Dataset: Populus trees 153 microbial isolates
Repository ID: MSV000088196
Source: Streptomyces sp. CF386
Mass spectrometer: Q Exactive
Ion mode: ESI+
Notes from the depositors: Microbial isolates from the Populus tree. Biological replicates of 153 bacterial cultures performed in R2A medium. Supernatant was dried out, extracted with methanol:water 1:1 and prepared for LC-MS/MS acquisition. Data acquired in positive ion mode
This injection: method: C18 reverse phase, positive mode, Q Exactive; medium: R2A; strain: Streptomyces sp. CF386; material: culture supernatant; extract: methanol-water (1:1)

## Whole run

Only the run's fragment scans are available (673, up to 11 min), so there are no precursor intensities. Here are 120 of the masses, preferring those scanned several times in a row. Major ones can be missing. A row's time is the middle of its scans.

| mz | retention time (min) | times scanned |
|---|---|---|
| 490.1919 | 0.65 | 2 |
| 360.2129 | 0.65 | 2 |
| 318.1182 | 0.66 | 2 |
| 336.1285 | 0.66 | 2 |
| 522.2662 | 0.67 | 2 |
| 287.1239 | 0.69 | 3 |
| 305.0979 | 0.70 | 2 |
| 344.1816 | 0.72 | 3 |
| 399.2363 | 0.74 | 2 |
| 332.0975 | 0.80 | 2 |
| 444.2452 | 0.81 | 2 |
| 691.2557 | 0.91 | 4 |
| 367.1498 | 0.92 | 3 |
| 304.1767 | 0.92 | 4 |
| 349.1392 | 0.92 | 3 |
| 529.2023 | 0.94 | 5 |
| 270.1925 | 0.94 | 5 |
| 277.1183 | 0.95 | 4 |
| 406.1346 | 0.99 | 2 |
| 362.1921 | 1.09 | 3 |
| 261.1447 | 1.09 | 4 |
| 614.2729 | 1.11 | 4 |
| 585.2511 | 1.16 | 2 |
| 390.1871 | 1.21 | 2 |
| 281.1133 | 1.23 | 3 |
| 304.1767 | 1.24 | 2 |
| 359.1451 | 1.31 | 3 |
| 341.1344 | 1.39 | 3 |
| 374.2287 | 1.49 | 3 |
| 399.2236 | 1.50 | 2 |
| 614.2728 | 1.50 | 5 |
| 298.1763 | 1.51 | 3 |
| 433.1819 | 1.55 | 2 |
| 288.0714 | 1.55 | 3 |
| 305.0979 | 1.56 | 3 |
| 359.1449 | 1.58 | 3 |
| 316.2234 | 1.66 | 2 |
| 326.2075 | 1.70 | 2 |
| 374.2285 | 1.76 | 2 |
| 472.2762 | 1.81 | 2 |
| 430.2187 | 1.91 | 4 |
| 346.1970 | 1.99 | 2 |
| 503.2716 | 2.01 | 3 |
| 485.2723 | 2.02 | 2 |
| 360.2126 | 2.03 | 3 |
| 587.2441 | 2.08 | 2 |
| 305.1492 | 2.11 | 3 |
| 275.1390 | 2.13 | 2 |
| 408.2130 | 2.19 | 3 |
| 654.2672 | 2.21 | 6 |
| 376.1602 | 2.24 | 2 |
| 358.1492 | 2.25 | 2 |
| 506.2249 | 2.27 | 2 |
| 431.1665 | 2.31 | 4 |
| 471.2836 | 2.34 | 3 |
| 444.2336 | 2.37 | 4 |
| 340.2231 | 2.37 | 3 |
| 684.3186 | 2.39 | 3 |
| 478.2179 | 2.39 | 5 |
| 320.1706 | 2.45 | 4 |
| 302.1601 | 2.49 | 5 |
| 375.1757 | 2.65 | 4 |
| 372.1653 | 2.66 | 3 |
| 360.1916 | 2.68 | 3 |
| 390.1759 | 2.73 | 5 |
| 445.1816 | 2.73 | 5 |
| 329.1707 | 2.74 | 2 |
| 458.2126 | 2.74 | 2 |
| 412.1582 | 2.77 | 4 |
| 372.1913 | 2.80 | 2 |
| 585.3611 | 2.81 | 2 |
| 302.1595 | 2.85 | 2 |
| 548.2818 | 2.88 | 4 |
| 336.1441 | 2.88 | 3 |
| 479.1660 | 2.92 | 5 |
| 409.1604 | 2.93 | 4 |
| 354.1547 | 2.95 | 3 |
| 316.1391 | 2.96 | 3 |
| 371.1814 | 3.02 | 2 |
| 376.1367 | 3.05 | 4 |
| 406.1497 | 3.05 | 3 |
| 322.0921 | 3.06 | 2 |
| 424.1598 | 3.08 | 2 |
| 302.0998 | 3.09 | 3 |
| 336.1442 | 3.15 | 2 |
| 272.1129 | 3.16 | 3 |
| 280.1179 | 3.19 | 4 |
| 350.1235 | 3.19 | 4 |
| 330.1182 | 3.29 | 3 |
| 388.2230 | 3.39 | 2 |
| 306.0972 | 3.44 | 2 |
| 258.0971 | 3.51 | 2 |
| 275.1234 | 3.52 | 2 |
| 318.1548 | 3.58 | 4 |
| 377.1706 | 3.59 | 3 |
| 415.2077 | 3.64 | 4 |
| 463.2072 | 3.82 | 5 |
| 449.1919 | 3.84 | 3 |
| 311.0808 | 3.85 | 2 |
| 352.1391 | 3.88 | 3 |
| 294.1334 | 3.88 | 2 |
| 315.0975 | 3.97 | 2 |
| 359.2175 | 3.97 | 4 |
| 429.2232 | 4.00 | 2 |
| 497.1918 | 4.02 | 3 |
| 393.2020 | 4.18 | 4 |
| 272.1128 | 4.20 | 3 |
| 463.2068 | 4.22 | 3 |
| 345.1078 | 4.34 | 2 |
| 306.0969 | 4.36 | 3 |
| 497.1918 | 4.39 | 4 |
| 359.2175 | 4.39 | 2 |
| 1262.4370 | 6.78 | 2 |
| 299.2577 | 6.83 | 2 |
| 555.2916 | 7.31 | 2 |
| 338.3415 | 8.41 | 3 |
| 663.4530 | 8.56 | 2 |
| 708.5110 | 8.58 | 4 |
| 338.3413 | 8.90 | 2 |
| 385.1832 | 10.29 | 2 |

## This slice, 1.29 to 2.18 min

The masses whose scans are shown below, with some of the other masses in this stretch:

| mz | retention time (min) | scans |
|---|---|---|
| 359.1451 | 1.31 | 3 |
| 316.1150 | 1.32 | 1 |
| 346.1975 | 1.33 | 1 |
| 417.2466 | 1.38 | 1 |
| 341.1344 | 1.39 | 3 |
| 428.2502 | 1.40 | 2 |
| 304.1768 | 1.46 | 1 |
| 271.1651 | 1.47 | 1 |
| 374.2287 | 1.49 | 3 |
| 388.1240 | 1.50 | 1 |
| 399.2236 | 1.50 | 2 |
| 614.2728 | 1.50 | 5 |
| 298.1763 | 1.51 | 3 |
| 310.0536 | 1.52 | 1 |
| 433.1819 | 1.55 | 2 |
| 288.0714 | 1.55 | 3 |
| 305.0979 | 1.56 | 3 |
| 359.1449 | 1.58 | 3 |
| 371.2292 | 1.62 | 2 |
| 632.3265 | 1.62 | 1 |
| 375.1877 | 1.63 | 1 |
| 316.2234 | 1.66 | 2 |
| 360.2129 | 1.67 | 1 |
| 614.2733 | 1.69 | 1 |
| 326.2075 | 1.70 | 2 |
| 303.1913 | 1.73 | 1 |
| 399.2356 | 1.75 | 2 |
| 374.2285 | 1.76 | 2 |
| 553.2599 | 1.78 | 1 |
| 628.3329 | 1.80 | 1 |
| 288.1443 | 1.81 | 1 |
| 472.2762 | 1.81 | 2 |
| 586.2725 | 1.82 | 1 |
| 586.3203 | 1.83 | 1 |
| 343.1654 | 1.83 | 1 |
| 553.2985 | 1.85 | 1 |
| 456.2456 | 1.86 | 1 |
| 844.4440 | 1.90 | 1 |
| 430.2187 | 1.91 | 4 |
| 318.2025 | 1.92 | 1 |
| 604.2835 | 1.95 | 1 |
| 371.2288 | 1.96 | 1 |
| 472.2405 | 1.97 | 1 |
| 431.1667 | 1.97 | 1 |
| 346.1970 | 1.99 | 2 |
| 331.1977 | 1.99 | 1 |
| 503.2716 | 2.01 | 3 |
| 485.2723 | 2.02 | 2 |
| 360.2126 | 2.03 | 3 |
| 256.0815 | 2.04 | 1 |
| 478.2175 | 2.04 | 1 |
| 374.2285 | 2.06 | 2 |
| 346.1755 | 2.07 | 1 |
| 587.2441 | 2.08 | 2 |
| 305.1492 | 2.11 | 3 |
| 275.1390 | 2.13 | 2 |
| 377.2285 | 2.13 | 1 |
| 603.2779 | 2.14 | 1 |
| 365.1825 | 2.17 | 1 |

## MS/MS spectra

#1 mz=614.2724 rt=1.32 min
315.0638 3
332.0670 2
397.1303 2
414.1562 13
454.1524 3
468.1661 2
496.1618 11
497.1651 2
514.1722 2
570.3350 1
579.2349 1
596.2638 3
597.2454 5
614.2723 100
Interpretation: Mass differences fit NH3 to 597.2454, H2O to 596.2638, H2O + NH3 to 579.2349.

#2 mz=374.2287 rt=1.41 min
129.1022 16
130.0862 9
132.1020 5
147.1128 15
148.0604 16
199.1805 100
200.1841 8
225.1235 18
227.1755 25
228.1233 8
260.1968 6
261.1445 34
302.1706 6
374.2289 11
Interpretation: Fragments: 261.1445 C11H21N2O5+, 227.1755 C12H23N2O2+, 225.1235 C11H17N2O3+, 199.1805 C11H23N2O+, 148.0604 C5H10NO4+, 129.1022 C6H13N2O+. C17H32N3O6+; most likely C17H31N3O6 as [M+H]+. No structure assigned.
Chance of each structure for C17H31N3O6 [M+H]+: Leu-Leu-Glu, CC(C)CC(N)C(=O)NC(CC(C)C)C(=O)NC(CCC(=O)O)C(=O)O, p=0.15; Ile-Ile-Glu, CCC(C)C(N)C(=O)NC(C(=O)NC(CCC(=O)O)C(=O)O)C(C)CC, p=0.06; Ile-Leu-Glu, CCC(C)C(N)C(=O)NC(CC(C)C)C(=O)NC(CCC(=O)O)C(=O)O, p=0.04; Leu-Ile-Glu, CCC(C)C(NC(=O)C(N)CC(C)C)C(=O)NC(CCC(=O)O)C(=O)O, p=0.03; other, p=0.72

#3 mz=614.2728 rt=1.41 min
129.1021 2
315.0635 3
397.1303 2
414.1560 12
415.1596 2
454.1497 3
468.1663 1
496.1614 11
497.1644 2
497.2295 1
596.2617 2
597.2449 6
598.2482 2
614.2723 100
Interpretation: Candidate ion formulas, none certain: C32H36N7O6+, score 0.13. Mass differences fit NH3 to 597.2449, H2O to 596.2617. Fragments with one fitting formula: 129.1021 C6H13N2O+.

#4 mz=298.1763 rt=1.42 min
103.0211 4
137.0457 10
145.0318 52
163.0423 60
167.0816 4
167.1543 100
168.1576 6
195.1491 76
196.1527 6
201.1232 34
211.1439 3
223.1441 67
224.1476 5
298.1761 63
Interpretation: Fragment formulas: 223.1441 C12H19N2O2+, 201.1232 C9H17N2O3+, 195.1491 C11H19N2O+, 167.1543 C10H19N2+. Tentative composition C14H24N3O4+.

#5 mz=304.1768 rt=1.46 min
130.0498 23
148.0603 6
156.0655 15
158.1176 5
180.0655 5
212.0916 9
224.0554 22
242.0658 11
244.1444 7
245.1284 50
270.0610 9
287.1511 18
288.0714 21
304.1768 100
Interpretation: The ion is C15H22N5O2+. This scan alone may not settle the call.

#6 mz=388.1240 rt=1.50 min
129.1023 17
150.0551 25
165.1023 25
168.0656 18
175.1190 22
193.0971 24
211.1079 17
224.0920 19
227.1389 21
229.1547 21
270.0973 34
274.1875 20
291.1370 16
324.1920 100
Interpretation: Tentative composition C16H22NO10+.

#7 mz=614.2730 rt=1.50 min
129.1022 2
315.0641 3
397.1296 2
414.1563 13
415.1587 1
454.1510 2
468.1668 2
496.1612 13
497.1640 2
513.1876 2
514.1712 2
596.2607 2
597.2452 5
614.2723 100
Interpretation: Candidate ion formulas, none certain: C31H40N3O10+, score 0.13. Mass differences fit NH3 to 597.2452. Fragments with one fitting formula: 129.1022 C6H13N2O+.

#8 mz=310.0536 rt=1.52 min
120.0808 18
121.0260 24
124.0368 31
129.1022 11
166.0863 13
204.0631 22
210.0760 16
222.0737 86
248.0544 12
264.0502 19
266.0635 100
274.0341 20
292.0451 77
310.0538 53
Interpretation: Fragment formulas: 266.0635 C10H13NNaO6+, 222.0737 C9H13NNaO4+, 204.0631 C9H11NNaO3+, 124.0368 C4H7NNaO2+, 121.0260 C5H6NaO2+, 120.0808 C8H10N+. C11H13NNaO8+; most likely C11H13NO8 as [M+Na]+. No structure assigned.

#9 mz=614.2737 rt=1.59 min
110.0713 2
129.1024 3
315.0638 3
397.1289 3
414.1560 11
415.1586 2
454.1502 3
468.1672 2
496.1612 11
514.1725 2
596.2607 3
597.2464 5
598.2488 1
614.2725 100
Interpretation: Candidate ion formulas, none certain: C32H36N7O6+, score 0.09. Mass differences fit NH3 to 597.2464. Fragments with one fitting formula: 129.1024 C6H13N2O+, 110.0713 C5H8N3+. Commonly read as 110.0713 (histidine immonium), though other structures fit.

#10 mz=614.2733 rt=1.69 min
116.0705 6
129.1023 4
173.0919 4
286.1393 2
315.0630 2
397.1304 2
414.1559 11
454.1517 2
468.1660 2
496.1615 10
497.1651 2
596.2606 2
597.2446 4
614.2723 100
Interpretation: Candidate ion formulas, none certain: C31H40N3O10+, score 0.20. Fragments with one fitting formula: 173.0919 C7H13N2O3+, 129.1023 C6H13N2O+, 116.0705 C5H10NO2+.

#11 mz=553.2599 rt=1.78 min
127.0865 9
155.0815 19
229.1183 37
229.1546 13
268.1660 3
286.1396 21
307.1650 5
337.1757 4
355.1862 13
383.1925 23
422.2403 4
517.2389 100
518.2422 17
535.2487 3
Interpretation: Mass differences fit 2 H2O to 517.2389, C12H20O10 to 229.1546. Fragments with one fitting formula: 155.0815 C7H11N2O2+, 127.0865 C6H11N2O+.

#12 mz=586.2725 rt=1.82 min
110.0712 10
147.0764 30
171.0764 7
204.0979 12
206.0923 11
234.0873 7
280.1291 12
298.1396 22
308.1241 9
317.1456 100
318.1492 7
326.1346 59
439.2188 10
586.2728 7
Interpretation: Candidate ion formulas, none certain: C25H40N5O11+, score 0.28. Fragments with one fitting formula: 171.0764 C7H11N2O3+, 147.0764 C5H11N2O3+, 110.0712 C5H8N3+.

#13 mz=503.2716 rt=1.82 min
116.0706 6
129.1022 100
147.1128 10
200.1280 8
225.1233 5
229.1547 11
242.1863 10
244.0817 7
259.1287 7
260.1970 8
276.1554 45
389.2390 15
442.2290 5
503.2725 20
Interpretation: Assigned product ions: 389.2390 C17H33N4O6+, 276.1554 C11H22N3O5+, 242.1863 C12H24N3O2+, 229.1547 C11H21N2O3+, 147.1128 C6H15N2O2+, 129.1022 C6H13N2O+. C22H39N4O9+; most likely C22H38N4O9 as [M+H]+. No structure assigned.

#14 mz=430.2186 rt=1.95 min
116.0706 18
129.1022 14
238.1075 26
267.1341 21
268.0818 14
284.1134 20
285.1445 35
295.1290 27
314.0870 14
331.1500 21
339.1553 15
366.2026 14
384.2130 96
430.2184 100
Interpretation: Fragment formulas: 384.2130 C18H30N3O6+, 295.1290 C14H19N2O5+, 285.1445 C13H21N2O5+. C19H32N3O8+; most likely C19H31N3O8 as [M+H]+. No structure assigned. Likely class: Carboxylic acids and derivatives.

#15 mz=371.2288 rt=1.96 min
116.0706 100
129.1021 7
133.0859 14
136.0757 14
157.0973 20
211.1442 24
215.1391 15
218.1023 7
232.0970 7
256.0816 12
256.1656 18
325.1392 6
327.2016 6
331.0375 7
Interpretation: Assigned ions: 256.1656 C12H22N3O3+, 215.1391 C10H19N2O3+, 211.1442 C11H19N2O2+, 157.0973 C7H13N2O2+, 136.0757 C8H10NO+, 116.0706 C5H10NO2+. C17H31N4O5+; most likely C17H30N4O5 as [M+H]+. No structure assigned.

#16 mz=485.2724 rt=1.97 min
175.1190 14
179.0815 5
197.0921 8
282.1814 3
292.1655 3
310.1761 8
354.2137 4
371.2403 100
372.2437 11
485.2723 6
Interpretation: No confident match or formula.

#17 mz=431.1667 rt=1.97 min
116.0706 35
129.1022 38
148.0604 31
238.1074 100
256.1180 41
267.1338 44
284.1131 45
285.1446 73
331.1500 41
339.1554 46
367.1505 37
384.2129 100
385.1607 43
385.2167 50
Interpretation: Tentative composition C18H27N2O10+.

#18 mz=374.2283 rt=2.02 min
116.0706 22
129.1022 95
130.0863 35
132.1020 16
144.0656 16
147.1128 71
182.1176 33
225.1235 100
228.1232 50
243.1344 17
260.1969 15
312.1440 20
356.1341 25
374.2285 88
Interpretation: Fragment formulas: 225.1235 C11H17N2O3+, 147.1128 C6H15N2O2+, 129.1022 C6H13N2O+. C17H32N3O6+; most likely C17H31N3O6 as [M+H]+. No structure assigned.

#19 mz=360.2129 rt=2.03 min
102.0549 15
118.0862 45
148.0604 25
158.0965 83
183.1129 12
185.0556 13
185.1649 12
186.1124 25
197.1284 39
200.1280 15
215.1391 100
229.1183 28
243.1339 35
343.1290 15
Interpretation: Assigned product ions: 215.1391 C10H19N2O3+, 158.0965 C11H12N+. C16H30N3O6+; most likely C16H29N3O6 as [M+H]+. No structure assigned.

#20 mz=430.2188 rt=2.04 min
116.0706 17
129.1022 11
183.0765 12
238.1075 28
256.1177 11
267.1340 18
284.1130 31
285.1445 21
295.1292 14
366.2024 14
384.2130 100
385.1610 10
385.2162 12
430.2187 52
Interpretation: Fragments: 384.2130 C18H30N3O6+, 284.1130 C13H18NO6+. C19H32N3O8+; most likely C19H31N3O8 as [M+H]+. No structure assigned. Likely class: Carboxylic acids and derivatives.

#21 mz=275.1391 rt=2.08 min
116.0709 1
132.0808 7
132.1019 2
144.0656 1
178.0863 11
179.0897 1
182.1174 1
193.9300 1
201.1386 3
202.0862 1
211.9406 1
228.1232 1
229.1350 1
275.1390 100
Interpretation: Assigned ions: 178.0863 C10H12NO2+, 132.0808 C9H10N+. C15H19N2O3+; most likely C15H18N2O3 as [M+H]+. No structure assigned.
Chance of each structure for C15H18N2O3 [M+H]+: O=C(O)C1Cc2ccccc2CN1C(=O)C1CCCN1, p=0.16; O=C(O)C1c2ccccc2CCN1C(=O)C1CCCN1, p=0.05; O=C(O)C1CCCN1C(=O)C1Cc2ccccc2CN1, p=0.03; other, p=0.76

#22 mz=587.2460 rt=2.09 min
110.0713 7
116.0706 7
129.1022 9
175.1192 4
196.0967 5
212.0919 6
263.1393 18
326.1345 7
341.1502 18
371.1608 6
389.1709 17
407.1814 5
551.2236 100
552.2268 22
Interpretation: Candidate ion formulas, none certain: C27H35N6O9+, score 0.33. Mass differences fit 2 H2O to 551.2236, C12H20O10 to 263.1393. Fragments with one fitting formula: 129.1022 C6H13N2O+, 116.0706 C5H10NO2+, 110.0713 C5H8N3+.

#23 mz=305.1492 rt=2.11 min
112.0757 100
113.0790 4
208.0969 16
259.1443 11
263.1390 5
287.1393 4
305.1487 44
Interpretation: Peaks explained: 259.1443 C15H19N2O2+, 208.0969 C11H14NO3+, 112.0757 C6H10NO+. C16H21N2O4+; most likely C16H20N2O4 as [M+H]+. No structure assigned. Likely class: Carboxylic acids and derivatives.
Chance of each structure for C16H20N2O4 [M+H]+: CC(=O)N1CCCC1C(=O)NC(Cc1ccccc1)C(=O)O, p=0.23; CC(=O)NC(Cc1ccccc1)C(=O)N1CCCC1C(=O)O, p=0.04; other, p=0.73

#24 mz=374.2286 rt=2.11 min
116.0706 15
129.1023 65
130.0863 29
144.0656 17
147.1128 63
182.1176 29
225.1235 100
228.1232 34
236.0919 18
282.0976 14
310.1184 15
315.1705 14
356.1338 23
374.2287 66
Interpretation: Fragment formulas: 225.1235 C11H17N2O3+, 129.1023 C6H13N2O+. C17H32N3O6+; most likely C17H31N3O6 as [M+H]+. No structure assigned.

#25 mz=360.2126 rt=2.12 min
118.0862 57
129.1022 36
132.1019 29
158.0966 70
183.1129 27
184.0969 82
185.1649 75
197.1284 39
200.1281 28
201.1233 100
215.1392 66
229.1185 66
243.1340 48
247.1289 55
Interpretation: C16H30N3O6+; most likely C16H29N3O6 as [M+H]+. No structure assigned.

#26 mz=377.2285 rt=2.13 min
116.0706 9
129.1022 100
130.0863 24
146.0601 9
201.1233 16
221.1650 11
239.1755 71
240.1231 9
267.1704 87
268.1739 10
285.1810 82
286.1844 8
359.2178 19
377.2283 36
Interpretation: Assigned ions: 285.1810 C14H25N2O4+, 267.1704 C14H23N2O3+, 239.1755 C13H23N2O2+, 129.1022 C6H13N2O+. C17H33N2O7+; most likely C17H32N2O7 as [M+H]+. No structure assigned.

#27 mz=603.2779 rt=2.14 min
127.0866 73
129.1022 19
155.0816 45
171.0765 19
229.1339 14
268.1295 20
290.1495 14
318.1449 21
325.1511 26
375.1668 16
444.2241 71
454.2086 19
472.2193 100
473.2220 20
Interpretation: C28H39N6O9+; most likely C28H38N6O9 as [M+H]+. No structure assigned.
Chance of each structure for C28H38N6O9 [M+H]+: NCC(=O)N1CCCC1C(=O)N1CC(O)CC1C(=O)NCC(=O)NC(Cc1ccccc1)C(=O)N1CC(O)CC1C(=O)O (in silico), p=0.17; NCC(=O)N1CCCC1C(=O)NC(Cc1ccc(O)cc1)C(=O)NCC(=O)N1CCCC1C(=O)N1CC(O)CC1C(=O)O, p=0.03; other, p=0.80

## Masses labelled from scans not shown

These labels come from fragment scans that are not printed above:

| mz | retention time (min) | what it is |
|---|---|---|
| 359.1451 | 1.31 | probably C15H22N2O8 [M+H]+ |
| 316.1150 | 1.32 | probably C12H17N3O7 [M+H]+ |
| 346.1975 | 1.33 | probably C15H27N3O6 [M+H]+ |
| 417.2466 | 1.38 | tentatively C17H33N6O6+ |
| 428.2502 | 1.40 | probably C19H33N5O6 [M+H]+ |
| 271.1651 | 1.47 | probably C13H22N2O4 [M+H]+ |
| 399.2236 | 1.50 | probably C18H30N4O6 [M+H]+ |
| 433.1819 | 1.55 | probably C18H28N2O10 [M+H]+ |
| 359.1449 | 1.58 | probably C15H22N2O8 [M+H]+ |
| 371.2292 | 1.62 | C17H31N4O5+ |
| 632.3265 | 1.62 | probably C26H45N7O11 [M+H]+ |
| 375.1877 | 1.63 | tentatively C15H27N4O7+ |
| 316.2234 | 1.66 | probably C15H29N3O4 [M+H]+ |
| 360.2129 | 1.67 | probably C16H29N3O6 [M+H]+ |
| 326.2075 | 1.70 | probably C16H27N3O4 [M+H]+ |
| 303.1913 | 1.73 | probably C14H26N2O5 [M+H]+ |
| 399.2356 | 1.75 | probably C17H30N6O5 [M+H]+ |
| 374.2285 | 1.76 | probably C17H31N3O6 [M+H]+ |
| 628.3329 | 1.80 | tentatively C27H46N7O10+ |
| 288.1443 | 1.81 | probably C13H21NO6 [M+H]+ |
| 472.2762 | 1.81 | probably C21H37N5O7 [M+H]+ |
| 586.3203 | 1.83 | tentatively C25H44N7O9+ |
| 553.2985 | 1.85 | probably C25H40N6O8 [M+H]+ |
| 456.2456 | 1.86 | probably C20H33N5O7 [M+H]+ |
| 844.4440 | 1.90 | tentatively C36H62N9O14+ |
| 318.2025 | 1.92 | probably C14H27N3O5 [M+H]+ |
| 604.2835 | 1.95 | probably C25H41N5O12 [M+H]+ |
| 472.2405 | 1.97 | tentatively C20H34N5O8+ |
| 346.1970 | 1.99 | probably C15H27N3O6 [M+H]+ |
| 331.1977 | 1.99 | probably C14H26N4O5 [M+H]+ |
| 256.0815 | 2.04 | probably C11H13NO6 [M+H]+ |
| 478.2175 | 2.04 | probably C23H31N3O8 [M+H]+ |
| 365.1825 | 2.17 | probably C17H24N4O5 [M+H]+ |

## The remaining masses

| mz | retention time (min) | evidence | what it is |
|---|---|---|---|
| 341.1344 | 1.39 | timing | probably [M+H-H2O]+ of the molecule that gives 359.1451 (C15H22N2O8) |
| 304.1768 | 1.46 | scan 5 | probably C15H22N5O2+ |
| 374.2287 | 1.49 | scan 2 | probably C17H31N3O6 [M+H]+ |
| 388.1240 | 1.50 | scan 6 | tentatively C16H22NO10+ |
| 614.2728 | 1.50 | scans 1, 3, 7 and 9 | unknown |
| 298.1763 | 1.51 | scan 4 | tentatively C14H24N3O4+ |
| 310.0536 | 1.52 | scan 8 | probably C11H13NO8 [M+Na]+ |
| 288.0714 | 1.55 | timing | probably [M+H]+ of the molecule that gives 310.0536 (C11H13NO8) |
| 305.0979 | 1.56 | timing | probably [M+NH4]+ of the molecule that gives 310.0536 (C11H13NO8) |
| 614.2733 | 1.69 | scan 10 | unknown |
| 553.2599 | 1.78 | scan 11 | unknown |
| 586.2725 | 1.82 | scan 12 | unknown |
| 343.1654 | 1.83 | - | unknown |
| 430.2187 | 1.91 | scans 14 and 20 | probably C19H31N3O8 [M+H]+ |
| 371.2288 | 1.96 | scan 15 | probably C17H30N4O5 [M+H]+ |
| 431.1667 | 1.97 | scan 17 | tentatively C18H27N2O10+ |
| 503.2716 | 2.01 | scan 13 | probably C22H38N4O9 [M+H]+ |
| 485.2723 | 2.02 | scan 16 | unknown |
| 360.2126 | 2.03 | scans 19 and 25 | probably C16H29N3O6 [M+H]+ |
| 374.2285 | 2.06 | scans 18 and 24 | probably C17H31N3O6 [M+H]+ |
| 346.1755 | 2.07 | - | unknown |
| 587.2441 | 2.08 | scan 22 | unknown |
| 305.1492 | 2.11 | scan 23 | probably C16H20N2O4 [M+H]+ |
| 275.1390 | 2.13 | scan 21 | probably C15H18N2O3 [M+H]+ |
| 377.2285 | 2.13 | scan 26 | probably C17H32N2O7 [M+H]+ |
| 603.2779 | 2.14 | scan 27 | probably C28H38N6O9 [M+H]+ |

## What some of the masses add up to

- At 1.31 min, 2 masses probably come from one molecule, C15H22N2O8: 359.1451 [M+H]+ and 341.1344 [M+H-H2O]+.
- At 1.52 min, 3 masses probably come from one molecule, C11H13NO8: 310.0536 [M+Na]+, 288.0714 [M+H]+ and 305.0979 [M+NH4]+.